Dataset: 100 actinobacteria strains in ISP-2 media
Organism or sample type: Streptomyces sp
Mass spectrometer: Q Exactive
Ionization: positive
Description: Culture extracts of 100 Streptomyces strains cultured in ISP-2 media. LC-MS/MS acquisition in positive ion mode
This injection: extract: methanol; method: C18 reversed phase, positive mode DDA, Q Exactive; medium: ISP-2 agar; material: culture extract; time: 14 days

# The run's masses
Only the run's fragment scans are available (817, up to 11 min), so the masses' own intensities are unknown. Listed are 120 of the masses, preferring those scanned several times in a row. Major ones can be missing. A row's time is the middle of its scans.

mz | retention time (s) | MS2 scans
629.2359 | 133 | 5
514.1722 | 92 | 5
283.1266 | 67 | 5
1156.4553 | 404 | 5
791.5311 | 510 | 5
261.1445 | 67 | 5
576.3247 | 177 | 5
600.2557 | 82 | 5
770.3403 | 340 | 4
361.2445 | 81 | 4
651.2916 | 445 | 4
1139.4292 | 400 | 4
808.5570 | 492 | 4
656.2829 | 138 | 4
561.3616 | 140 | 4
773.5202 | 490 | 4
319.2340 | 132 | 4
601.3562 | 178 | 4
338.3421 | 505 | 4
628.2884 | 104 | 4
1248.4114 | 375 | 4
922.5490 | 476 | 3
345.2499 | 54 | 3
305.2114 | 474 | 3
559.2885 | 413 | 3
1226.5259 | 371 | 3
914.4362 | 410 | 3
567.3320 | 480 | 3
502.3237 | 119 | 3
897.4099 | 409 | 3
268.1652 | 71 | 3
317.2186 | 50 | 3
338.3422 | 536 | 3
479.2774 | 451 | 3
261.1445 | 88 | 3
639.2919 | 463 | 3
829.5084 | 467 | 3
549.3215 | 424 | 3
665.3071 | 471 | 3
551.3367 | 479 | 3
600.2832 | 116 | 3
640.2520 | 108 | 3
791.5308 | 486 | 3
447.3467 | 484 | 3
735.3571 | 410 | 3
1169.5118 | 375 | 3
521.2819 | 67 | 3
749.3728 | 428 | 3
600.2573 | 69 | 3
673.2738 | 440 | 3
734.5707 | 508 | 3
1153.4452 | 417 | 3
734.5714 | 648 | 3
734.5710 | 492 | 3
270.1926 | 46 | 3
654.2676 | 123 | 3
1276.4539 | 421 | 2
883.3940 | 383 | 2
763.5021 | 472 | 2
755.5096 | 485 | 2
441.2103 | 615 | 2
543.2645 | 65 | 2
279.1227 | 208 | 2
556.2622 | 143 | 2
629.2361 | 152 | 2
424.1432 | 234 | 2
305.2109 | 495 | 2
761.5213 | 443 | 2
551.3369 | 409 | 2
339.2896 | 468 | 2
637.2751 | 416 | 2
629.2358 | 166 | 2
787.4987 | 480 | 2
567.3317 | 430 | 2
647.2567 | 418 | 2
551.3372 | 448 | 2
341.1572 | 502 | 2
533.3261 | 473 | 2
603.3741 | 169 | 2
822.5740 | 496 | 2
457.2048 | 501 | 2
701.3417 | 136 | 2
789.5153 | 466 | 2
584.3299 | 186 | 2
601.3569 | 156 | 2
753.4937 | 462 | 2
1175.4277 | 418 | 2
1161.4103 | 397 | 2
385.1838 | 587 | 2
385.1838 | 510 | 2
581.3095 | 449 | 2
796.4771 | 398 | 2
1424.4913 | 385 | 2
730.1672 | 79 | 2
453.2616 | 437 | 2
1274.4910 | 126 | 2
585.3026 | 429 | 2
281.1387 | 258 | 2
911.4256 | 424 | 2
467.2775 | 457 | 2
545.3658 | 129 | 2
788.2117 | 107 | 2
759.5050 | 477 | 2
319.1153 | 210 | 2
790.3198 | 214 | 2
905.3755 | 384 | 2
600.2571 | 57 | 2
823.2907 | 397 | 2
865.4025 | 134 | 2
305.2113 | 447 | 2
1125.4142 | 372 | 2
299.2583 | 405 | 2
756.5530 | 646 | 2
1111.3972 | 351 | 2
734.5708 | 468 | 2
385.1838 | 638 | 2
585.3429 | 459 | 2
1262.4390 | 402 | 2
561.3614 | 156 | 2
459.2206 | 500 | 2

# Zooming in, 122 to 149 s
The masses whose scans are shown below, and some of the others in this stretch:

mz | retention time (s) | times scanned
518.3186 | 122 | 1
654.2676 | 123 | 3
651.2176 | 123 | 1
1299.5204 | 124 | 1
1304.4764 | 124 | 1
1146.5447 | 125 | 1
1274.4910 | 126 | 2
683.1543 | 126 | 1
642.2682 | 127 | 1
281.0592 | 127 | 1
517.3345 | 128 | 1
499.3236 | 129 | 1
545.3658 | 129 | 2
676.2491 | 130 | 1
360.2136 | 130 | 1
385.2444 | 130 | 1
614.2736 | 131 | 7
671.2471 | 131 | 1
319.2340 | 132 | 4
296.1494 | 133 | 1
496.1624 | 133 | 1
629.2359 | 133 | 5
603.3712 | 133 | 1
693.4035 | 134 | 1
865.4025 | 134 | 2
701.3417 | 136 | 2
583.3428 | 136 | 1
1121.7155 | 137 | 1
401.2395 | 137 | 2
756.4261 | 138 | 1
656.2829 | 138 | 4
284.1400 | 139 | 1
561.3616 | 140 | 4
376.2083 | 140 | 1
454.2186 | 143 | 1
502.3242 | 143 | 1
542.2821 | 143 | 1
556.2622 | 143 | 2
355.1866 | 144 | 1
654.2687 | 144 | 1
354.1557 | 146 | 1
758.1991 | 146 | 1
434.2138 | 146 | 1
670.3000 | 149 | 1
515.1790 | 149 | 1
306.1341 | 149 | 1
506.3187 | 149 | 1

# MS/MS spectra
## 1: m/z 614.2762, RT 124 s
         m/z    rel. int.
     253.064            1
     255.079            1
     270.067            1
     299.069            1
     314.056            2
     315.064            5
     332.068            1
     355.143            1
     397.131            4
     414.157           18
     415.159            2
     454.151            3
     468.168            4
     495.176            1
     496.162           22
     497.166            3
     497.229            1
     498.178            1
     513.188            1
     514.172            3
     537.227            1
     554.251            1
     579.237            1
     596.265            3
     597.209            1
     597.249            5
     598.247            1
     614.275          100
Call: Precursor ion composition C29H37FN7O7+; no structure assigned.
Peaks: 253.064 C12H6FN6+; 255.079 C12H8FN6+; 397.131 C20H18FN4O4+; 454.151 C22H21FN5O5+; 496.162 C24H23FN5O6+; 498.178 C24H25FN5O6+; 513.188 C24H26FN6O6+; 514.172 C24H25FN5O7+; 537.227 C27H30FN6O5+ (C2H7NO2 lost); 554.251 C27H33FN7O5+ (C2H4O2 lost); 596.265 C29H35FN7O6+ (H2O lost); 597.249 C29H34FN6O7+ (NH3 lost); 614.275 C29H37FN7O7+ precursor

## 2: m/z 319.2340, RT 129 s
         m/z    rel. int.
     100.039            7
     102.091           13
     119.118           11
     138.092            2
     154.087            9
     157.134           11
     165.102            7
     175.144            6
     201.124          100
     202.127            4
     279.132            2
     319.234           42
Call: C14H31N4O4+; most likely C14H30N4O4 as [M+H]+. No structure assigned.
Chance of each structure for C14H30N4O4 [M+H]+: NCCCCCN(O)C(=O)CCC(=O)NCCCCCNO (in silico) 0.15; NCCCCCN(O)C(=O)CCC(=O)N(O)CCCCCN (in silico) 0.06; other 0.79
Peaks: 100.039 C4H6NO2+; 102.091 C5H12NO+; 119.118 C5H15N2O+; 154.087 C8H12NO2+; 157.134 C8H17N2O+; 165.102 C9H13N2O+; 175.144 C8H19N2O2+; 201.124 C9H17N2O3+; 319.234 C14H31N4O4+ precursor

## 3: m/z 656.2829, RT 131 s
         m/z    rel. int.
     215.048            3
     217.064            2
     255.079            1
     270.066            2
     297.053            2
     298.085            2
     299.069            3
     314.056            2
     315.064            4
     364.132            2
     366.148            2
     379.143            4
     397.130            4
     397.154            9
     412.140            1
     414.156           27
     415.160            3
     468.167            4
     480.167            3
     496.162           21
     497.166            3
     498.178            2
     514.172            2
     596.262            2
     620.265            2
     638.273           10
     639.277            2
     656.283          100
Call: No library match. Formula candidates: C36H43NNaO9+ 0.26. Neutral losses: H2O to 638.273.

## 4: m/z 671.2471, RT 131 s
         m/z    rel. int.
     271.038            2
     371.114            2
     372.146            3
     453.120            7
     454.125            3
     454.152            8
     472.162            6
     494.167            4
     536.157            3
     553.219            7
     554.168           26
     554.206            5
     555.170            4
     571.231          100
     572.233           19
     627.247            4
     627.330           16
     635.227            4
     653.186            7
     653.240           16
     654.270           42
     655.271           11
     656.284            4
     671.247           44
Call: Best ion formula, uncertain: C29H40N6NaO9S+.
Peaks: 554.168 C24H29N5NaO7S+; 571.231 C25H36N6NaO6S+; 671.247 C29H40N6NaO9S+ precursor

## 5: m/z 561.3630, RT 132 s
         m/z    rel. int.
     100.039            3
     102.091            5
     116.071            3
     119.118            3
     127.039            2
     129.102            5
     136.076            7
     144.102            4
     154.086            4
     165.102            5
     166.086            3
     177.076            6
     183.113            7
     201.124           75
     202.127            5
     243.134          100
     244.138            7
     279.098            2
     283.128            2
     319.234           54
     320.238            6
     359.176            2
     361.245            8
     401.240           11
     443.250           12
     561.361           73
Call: Neutral formula C25H48N6O8 ([M+H]+); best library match deferoxamine, SMILES CC(=O)N(O)CCCCCNC(=O)CCC(=O)N(O)CCCCCNC(=O)CCC(=O)N(O)CCCCCN.
Peaks: 100.039 C4H6NO2+; 102.091 C5H12NO+; 119.118 C5H15N2O+; 144.102 C7H14NO2+; 154.086 C8H12NO2+; 165.102 C9H13N2O+; 166.086 C9H12NO2+; 183.113 C9H15N2O2+; 201.124 C9H17N2O3+; 243.134 C11H19N2O4+; 319.234 C14H31N4O4+; 361.245 C16H33N4O5+; 401.240 C18H33N4O6+; 443.250 C20H35N4O7+; 561.361 C25H49N6O8+ precursor

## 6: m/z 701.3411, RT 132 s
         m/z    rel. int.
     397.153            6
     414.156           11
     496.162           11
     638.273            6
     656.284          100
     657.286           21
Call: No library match. Formula candidates: C42H48F3N2O2S+ 0.84. Top candidate: [M+H]+ of C42H47F3N2O2S. Under C42H48F3N2O2S+: assigned product ions: 656.284 C40H41F3NO2S+, 638.273 C40H39F3NOS+. Neutral losses: C2H7N to 656.284.

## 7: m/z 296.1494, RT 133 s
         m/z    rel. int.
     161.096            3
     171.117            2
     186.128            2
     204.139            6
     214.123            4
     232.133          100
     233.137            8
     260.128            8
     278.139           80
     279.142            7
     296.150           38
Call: Best ion formula, uncertain: C15H22NO5+. Another ion of the same compound would help confirm this.
Peaks: 204.139 C13H18NO+ (C2H4O4 lost); 214.123 C14H16NO+; 232.133 C14H18NO2+ (CH2O2 + H2O lost); 260.128 C15H18NO3+ (2 H2O lost); 278.139 C15H20NO4+ (H2O lost); 296.150 C15H22NO5+ precursor

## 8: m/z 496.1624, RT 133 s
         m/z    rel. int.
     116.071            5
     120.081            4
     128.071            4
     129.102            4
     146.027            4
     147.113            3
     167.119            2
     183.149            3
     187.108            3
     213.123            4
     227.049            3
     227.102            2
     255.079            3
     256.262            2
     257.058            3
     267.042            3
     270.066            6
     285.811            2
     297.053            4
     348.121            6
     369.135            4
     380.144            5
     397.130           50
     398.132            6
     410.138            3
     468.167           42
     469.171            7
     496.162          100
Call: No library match. Formula: undetermined. Neutral losses: CO to 468.167. Small ions: 147.113 C6H15N2O2+, 129.102 C6H13N2O+, 128.071 C6H10NO2+, 120.081 C8H10N+, 116.071 C5H10NO2+.

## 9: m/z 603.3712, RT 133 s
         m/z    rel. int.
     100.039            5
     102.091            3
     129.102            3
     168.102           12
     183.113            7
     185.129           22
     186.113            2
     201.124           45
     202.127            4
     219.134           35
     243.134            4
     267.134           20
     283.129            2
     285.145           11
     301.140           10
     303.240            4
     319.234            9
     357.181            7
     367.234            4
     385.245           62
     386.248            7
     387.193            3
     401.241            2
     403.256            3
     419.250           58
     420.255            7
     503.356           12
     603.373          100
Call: C27H51N6O9+; most likely C27H50N6O9 as [M+H]+. No structure assigned.
Chance of each structure for C27H50N6O9 [M+H]+: NCCCCCNC(=O)CCC(=O)N(O)CCCCCNC(=O)CCC(=O)N(O)CCCCCNC(=O)CCC(=O)O (in silico) 0.12; other 0.88
Peaks: 100.039 C4H6NO2+; 102.091 C5H12NO+; 129.102 C6H13N2O+; 168.102 C9H14NO2+; 183.113 C9H15N2O2+; 185.129 C9H17N2O2+; 201.124 C9H17N2O3+; 219.134 C9H19N2O4+; 243.134 C11H19N2O4+; 267.134 C13H19N2O4+; 285.145 C13H21N2O5+; 303.240 C14H31N4O3+; 319.234 C14H31N4O4+; 403.256 C18H35N4O6+; 419.250 C18H35N4O7+; 503.356 C23H47N6O6+; 603.373 C27H51N6O9+ precursor

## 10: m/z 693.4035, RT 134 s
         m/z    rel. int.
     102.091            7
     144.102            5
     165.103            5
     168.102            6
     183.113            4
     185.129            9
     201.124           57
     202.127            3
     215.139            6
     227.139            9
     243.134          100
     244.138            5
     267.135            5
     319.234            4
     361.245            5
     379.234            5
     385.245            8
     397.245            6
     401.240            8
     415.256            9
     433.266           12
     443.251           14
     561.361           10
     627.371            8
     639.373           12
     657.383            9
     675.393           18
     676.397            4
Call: C30H57N6O12+; most likely C30H56N6O12 as [M+H]+. No structure assigned.
Peaks: 102.091 C5H12NO+; 144.102 C7H14NO2+; 165.103 C9H13N2O+; 168.102 C9H14NO2+; 185.129 C9H17N2O2+; 201.124 C9H17N2O3+; 215.139 C10H19N2O3+; 227.139 C11H19N2O3+; 243.134 C11H19N2O4+; 319.234 C14H31N4O4+; 361.245 C16H33N4O5+; 397.245 C19H33N4O5+; 401.240 C18H33N4O6+; 433.266 C19H37N4O7+; 561.361 C25H49N6O8+; 627.371 C29H51N6O9+; 639.373 C30H51N6O9+ (3 H2O lost); 657.383 C30H53N6O10+ (2 H2O lost); 675.393 C30H55N6O11+ (H2O lost)

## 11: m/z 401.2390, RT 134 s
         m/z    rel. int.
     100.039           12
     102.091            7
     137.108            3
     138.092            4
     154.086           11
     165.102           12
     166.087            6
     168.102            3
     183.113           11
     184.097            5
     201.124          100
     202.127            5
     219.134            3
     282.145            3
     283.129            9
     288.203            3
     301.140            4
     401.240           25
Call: C18H32N4O6, [M+H]+: Bisucaberin or an isomer (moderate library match). C1(=O)CCC(=O)NCCCCCN(O)C(=O)CCC(=O)NCCCCCN1O.
Peaks: 100.039 C4H6NO2+; 137.108 C8H13N2+; 138.092 C8H12NO+; 154.086 C8H12NO2+; 165.102 C9H13N2O+; 166.087 C9H12NO2+; 168.102 C9H14NO2+; 183.113 C9H15N2O2+; 184.097 C9H14NO3+; 201.124 C9H17N2O3+; 219.134 C9H19N2O4+; 283.129 C13H19N2O5+; 401.240 C18H33N4O6+ precursor

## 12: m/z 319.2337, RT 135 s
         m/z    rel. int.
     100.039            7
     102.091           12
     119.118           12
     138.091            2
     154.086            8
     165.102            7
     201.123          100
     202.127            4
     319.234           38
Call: C14H31N4O4+; most likely C14H30N4O4 as [M+H]+. No structure assigned.
Chance of each structure for C14H30N4O4 [M+H]+: NCCCCCN(O)C(=O)CCC(=O)NCCCCCNO (in silico) 0.17; NCCCCCN(O)C(=O)CCC(=O)N(O)CCCCCN (in silico) 0.04; other 0.79
Peaks: 100.039 C4H6NO2+; 102.091 C5H12NO+; 119.118 C5H15N2O+; 154.086 C8H12NO2+; 165.102 C9H13N2O+; 201.123 C9H17N2O3+; 319.234 C14H31N4O4+ precursor

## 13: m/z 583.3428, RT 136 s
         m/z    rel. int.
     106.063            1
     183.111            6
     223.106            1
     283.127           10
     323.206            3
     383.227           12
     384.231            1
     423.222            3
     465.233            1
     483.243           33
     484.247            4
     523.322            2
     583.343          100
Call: Elutes with scan 5, and together they fit one molecule, C25H48N6O8, as [M+H]+ there and [M+Na]+ here. deferoxamine, CC(=O)N(O)CCCCCNC(=O)CCC(=O)N(O)CCCCCNC(=O)CCC(=O)N(O)CCCCCN or a close isomer (C25H48N6O8, [M+Na]+).
Chance of each structure for C25H48N6O8 [M+Na]+: deferoxamine, CC(=O)N(O)CCCCCNC(=O)CCC(=O)N(O)CCCCCNC(=O)CCC(=O)N(O)CCCCCN 0.36; CCCC(CNC(=O)CCC(=O)N(O)CCCCCN)N(O)C(=O)CCC(=O)NCCCCCN(O)C(C)=O 0.10; CCC(=O)N(C(=O)N(O)CCCCCN)C(CC)CCN(O)C(=O)CCC(=O)NCCCCCN(O)C(C)=O 0.09; CC(=O)ONCCCCCNC(=O)CCC(=O)N(O)CCCCCNC(=O)CCC(=O)N(O)CCCCCN 0.08; other 0.37
Peaks: 183.111 C7H16N2NaO2+; 223.106 C9H16N2NaO3+; 283.127 C11H20N2NaO5+; 383.227 C16H32N4NaO5+; 423.222 C18H32N4NaO6+; 483.243 C20H36N4NaO8+; 523.322 C23H44N6NaO6+ (C2H4O2 lost); 583.343 C25H48N6NaO8+ precursor

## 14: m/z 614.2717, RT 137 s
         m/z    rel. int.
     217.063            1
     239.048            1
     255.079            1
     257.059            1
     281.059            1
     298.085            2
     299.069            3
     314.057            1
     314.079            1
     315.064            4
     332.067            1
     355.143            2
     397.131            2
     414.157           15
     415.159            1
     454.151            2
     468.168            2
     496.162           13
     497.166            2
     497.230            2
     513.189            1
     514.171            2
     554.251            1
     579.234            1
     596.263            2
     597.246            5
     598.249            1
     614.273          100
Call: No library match. Formula candidates: C31H40N3O10+ 0.70. Under C31H40N3O10+: fragments: 597.246 C31H37N2O10+, 596.263 C31H38N3O9+, 579.234 C31H35N2O9+, 554.251 C29H36N3O8+, 514.171 C26H28NO10+, 497.230 C27H33N2O7+, 496.162 C26H26NO9+, 468.168 C25H26NO8+, 454.151 C24H24NO8+, 414.157 C22H24NO7+, 332.067 C18H10N3O4+, 298.085 C20H12NO2+. Neutral losses: NH3 to 597.246, H2O to 596.263.

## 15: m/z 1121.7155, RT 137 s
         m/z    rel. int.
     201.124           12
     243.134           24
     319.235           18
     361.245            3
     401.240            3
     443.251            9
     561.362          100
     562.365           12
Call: Comes out with scan 5, and the two masses fit one molecule, C25H48N6O8, as [M+H]+ there and [2M+H]+ here. That would make the ion C50H97N12O16+.

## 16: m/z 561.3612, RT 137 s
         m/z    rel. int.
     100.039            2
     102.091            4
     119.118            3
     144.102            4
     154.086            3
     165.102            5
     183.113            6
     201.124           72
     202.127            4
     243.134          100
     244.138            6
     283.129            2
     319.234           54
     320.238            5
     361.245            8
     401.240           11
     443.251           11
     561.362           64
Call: Putatively deferoxamine (C25H48N6O8, [M+H]+): CC(=O)N(O)CCCCCNC(=O)CCC(=O)N(O)CCCCCNC(=O)CCC(=O)N(O)CCCCCN. Compound class: Organic acids and derivatives / Carboxylic acids and derivatives.
Peaks: 100.039 C4H6NO2+; 102.091 C5H12NO+; 119.118 C5H15N2O+; 144.102 C7H14NO2+; 154.086 C8H12NO2+; 165.102 C9H13N2O+; 183.113 C9H15N2O2+; 201.124 C9H17N2O3+; 243.134 C11H19N2O4+; 283.129 C13H19N2O5+; 319.234 C14H31N4O4+; 361.245 C16H33N4O5+; 401.240 C18H33N4O6+; 443.251 C20H35N4O7+; 561.362 C25H49N6O8+ precursor

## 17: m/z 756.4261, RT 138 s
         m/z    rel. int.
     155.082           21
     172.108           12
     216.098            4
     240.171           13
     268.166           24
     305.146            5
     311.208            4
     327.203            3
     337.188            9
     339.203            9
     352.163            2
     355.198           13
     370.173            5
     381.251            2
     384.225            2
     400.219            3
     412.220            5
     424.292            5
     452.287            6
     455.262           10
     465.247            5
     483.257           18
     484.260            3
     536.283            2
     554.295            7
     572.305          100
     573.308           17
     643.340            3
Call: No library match. Formula: undetermined. Small ions: 172.108 C7H14N3O2+, 155.082 C7H11N2O2+.

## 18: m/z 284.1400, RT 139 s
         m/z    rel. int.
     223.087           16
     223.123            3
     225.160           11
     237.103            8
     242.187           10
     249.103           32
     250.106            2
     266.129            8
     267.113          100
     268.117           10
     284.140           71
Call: Composition C16H18N3O2+; not identified further.
Peaks: 223.087 C14H11N2O+ (C2H7NO lost); 237.103 C15H13N2O+ (CH5NO lost); 249.103 C16H13N2O+ (H2O + NH3 lost); 266.129 C16H16N3O+ (H2O lost); 267.113 C16H15N2O2+ (NH3 lost); 284.140 C16H18N3O2+ precursor

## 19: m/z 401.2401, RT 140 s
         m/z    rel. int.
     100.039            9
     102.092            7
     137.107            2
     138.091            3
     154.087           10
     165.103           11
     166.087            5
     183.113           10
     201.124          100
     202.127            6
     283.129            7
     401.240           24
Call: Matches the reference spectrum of Bisucaberin. Formula C18H32N4O6, ion [M+H]+, structure O=C1CCC(=O)N(O)CCCCCNC(=O)CCC(=O)N(O)CCCCCN1.
Peaks: 100.039 C4H6NO2+; 137.107 C8H13N2+; 138.091 C8H12NO+; 154.087 C8H12NO2+; 165.103 C9H13N2O+; 166.087 C9H12NO2+; 183.113 C9H15N2O2+; 201.124 C9H17N2O3+; 283.129 C13H19N2O5+; 401.240 C18H33N4O6+ precursor

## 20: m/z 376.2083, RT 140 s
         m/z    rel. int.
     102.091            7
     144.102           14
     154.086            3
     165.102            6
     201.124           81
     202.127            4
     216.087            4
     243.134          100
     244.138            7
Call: C16H30N3O7+; most likely C16H29N3O7 as [M+H]+. No structure assigned.
Chance of each structure for C16H29N3O7 [M+H]+: CC(=O)N(O)CCCCCNC(=O)CCC(=O)N(O)CCCCC(=O)O (in silico) 0.22; other 0.78
Peaks: 102.091 C5H12NO+; 144.102 C7H14NO2+; 165.102 C9H13N2O+; 201.124 C9H17N2O3+; 243.134 C11H19N2O4+

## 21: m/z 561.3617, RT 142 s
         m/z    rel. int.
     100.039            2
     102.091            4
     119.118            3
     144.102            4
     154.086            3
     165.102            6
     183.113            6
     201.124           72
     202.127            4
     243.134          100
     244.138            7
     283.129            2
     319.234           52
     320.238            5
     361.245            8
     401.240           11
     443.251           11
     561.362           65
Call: [M+H]+, C25H48N6O8, CC(=O)N(O)CCCCCNC(=O)CCC(=O)N(O)CCCCCNC(=O)CCC(=O)N(O)CCCCCN, deferoxamine [level 2]. Compound class: Organic acids and derivatives > Carboxylic acids and derivatives.
Peaks: 100.039 C4H6NO2+; 102.091 C5H12NO+; 119.118 C5H15N2O+; 144.102 C7H14NO2+; 154.086 C8H12NO2+; 165.102 C9H13N2O+; 183.113 C9H15N2O2+; 201.124 C9H17N2O3+; 243.134 C11H19N2O4+; 283.129 C13H19N2O5+; 319.234 C14H31N4O4+; 361.245 C16H33N4O5+; 401.240 C18H33N4O6+; 443.251 C20H35N4O7+; 561.362 C25H49N6O8+ precursor

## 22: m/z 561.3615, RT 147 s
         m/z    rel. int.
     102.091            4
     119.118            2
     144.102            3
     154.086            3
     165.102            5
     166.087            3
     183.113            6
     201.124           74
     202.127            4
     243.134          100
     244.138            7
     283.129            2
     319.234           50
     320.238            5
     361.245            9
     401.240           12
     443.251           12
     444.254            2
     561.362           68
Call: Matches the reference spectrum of deferoxamine. Formula C25H48N6O8, ion [M+H]+, structure CC(=O)N(O)CCCCCNC(=O)CCC(=O)N(O)CCCCCNC(=O)CCC(=O)N(O)CCCCCN. Isomers are not excluded. Belongs to Organic acids and derivatives > Carboxylic acids and derivatives.
Peaks: 102.091 C5H12NO+; 119.118 C5H15N2O+; 144.102 C7H14NO2+; 154.086 C8H12NO2+; 165.102 C9H13N2O+; 166.087 C9H12NO2+; 183.113 C9H15N2O2+; 201.124 C9H17N2O3+; 243.134 C11H19N2O4+; 283.129 C13H19N2O5+; 319.234 C14H31N4O4+; 361.245 C16H33N4O5+; 401.240 C18H33N4O6+; 443.251 C20H35N4O7+; 561.362 C25H49N6O8+ precursor

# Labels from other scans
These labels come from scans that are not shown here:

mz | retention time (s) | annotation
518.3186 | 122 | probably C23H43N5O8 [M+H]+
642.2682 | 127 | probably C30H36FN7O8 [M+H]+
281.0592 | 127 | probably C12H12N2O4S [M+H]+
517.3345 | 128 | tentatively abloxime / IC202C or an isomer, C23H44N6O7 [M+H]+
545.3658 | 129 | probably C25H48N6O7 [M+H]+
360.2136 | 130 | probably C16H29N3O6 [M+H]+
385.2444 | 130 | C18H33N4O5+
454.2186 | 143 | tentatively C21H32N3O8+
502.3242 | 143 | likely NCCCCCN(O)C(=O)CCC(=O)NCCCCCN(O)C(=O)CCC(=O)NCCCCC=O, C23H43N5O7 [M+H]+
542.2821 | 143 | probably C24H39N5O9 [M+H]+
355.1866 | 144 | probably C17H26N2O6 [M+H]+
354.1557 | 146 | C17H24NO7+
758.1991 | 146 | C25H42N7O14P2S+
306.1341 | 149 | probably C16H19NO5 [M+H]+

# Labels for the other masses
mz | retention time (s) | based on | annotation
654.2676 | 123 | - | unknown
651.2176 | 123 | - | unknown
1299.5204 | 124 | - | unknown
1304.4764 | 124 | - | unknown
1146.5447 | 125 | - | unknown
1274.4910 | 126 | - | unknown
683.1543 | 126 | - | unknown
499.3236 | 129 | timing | probably [M+H-H2O]+ of the molecule that gives 517.3345 (tentatively abloxime / IC202C or an isomer)
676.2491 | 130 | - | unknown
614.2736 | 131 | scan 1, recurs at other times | C29H37FN7O7+ (perhaps background, or a peak's tail)
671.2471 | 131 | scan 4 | tentatively C29H40N6NaO9S+
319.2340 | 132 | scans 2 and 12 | probably C14H30N4O4 [M+H]+
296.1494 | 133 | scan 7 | tentatively C15H22NO5+
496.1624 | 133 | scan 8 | unknown
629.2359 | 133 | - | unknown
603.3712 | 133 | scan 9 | probably C27H50N6O9 [M+H]+
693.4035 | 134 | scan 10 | probably C30H56N6O12 [M+H]+
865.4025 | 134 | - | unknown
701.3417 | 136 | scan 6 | unknown
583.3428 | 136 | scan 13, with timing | probably [M+Na]+ of the molecule that gives 561.3616 (putatively deferoxamine)
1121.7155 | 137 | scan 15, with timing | probably [2M+H]+ of the molecule that gives 561.3616 (putatively deferoxamine)
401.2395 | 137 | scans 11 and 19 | putatively Bisucaberin, C18H32N4O6 [M+H]+
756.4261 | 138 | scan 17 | unknown
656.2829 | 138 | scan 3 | unknown
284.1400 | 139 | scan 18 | C16H18N3O2+
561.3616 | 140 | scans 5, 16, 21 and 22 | putatively deferoxamine, C25H48N6O8 [M+H]+
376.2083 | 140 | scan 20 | probably C16H29N3O7 [M+H]+
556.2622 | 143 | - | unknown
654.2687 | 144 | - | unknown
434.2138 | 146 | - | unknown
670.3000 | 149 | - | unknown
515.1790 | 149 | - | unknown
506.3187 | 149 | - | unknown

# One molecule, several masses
- At 128 s, 2 masses probably come from one molecule, tentatively abloxime / IC202C or an isomer (C23H44N6O7): 517.3345 [M+H]+ and 499.3236 [M+H-H2O]+.
- At 140 s, 3 masses probably come from one molecule, putatively deferoxamine (C25H48N6O8): 561.3616 [M+H]+, 583.3428 [M+Na]+ and 1121.7155 [2M+H]+.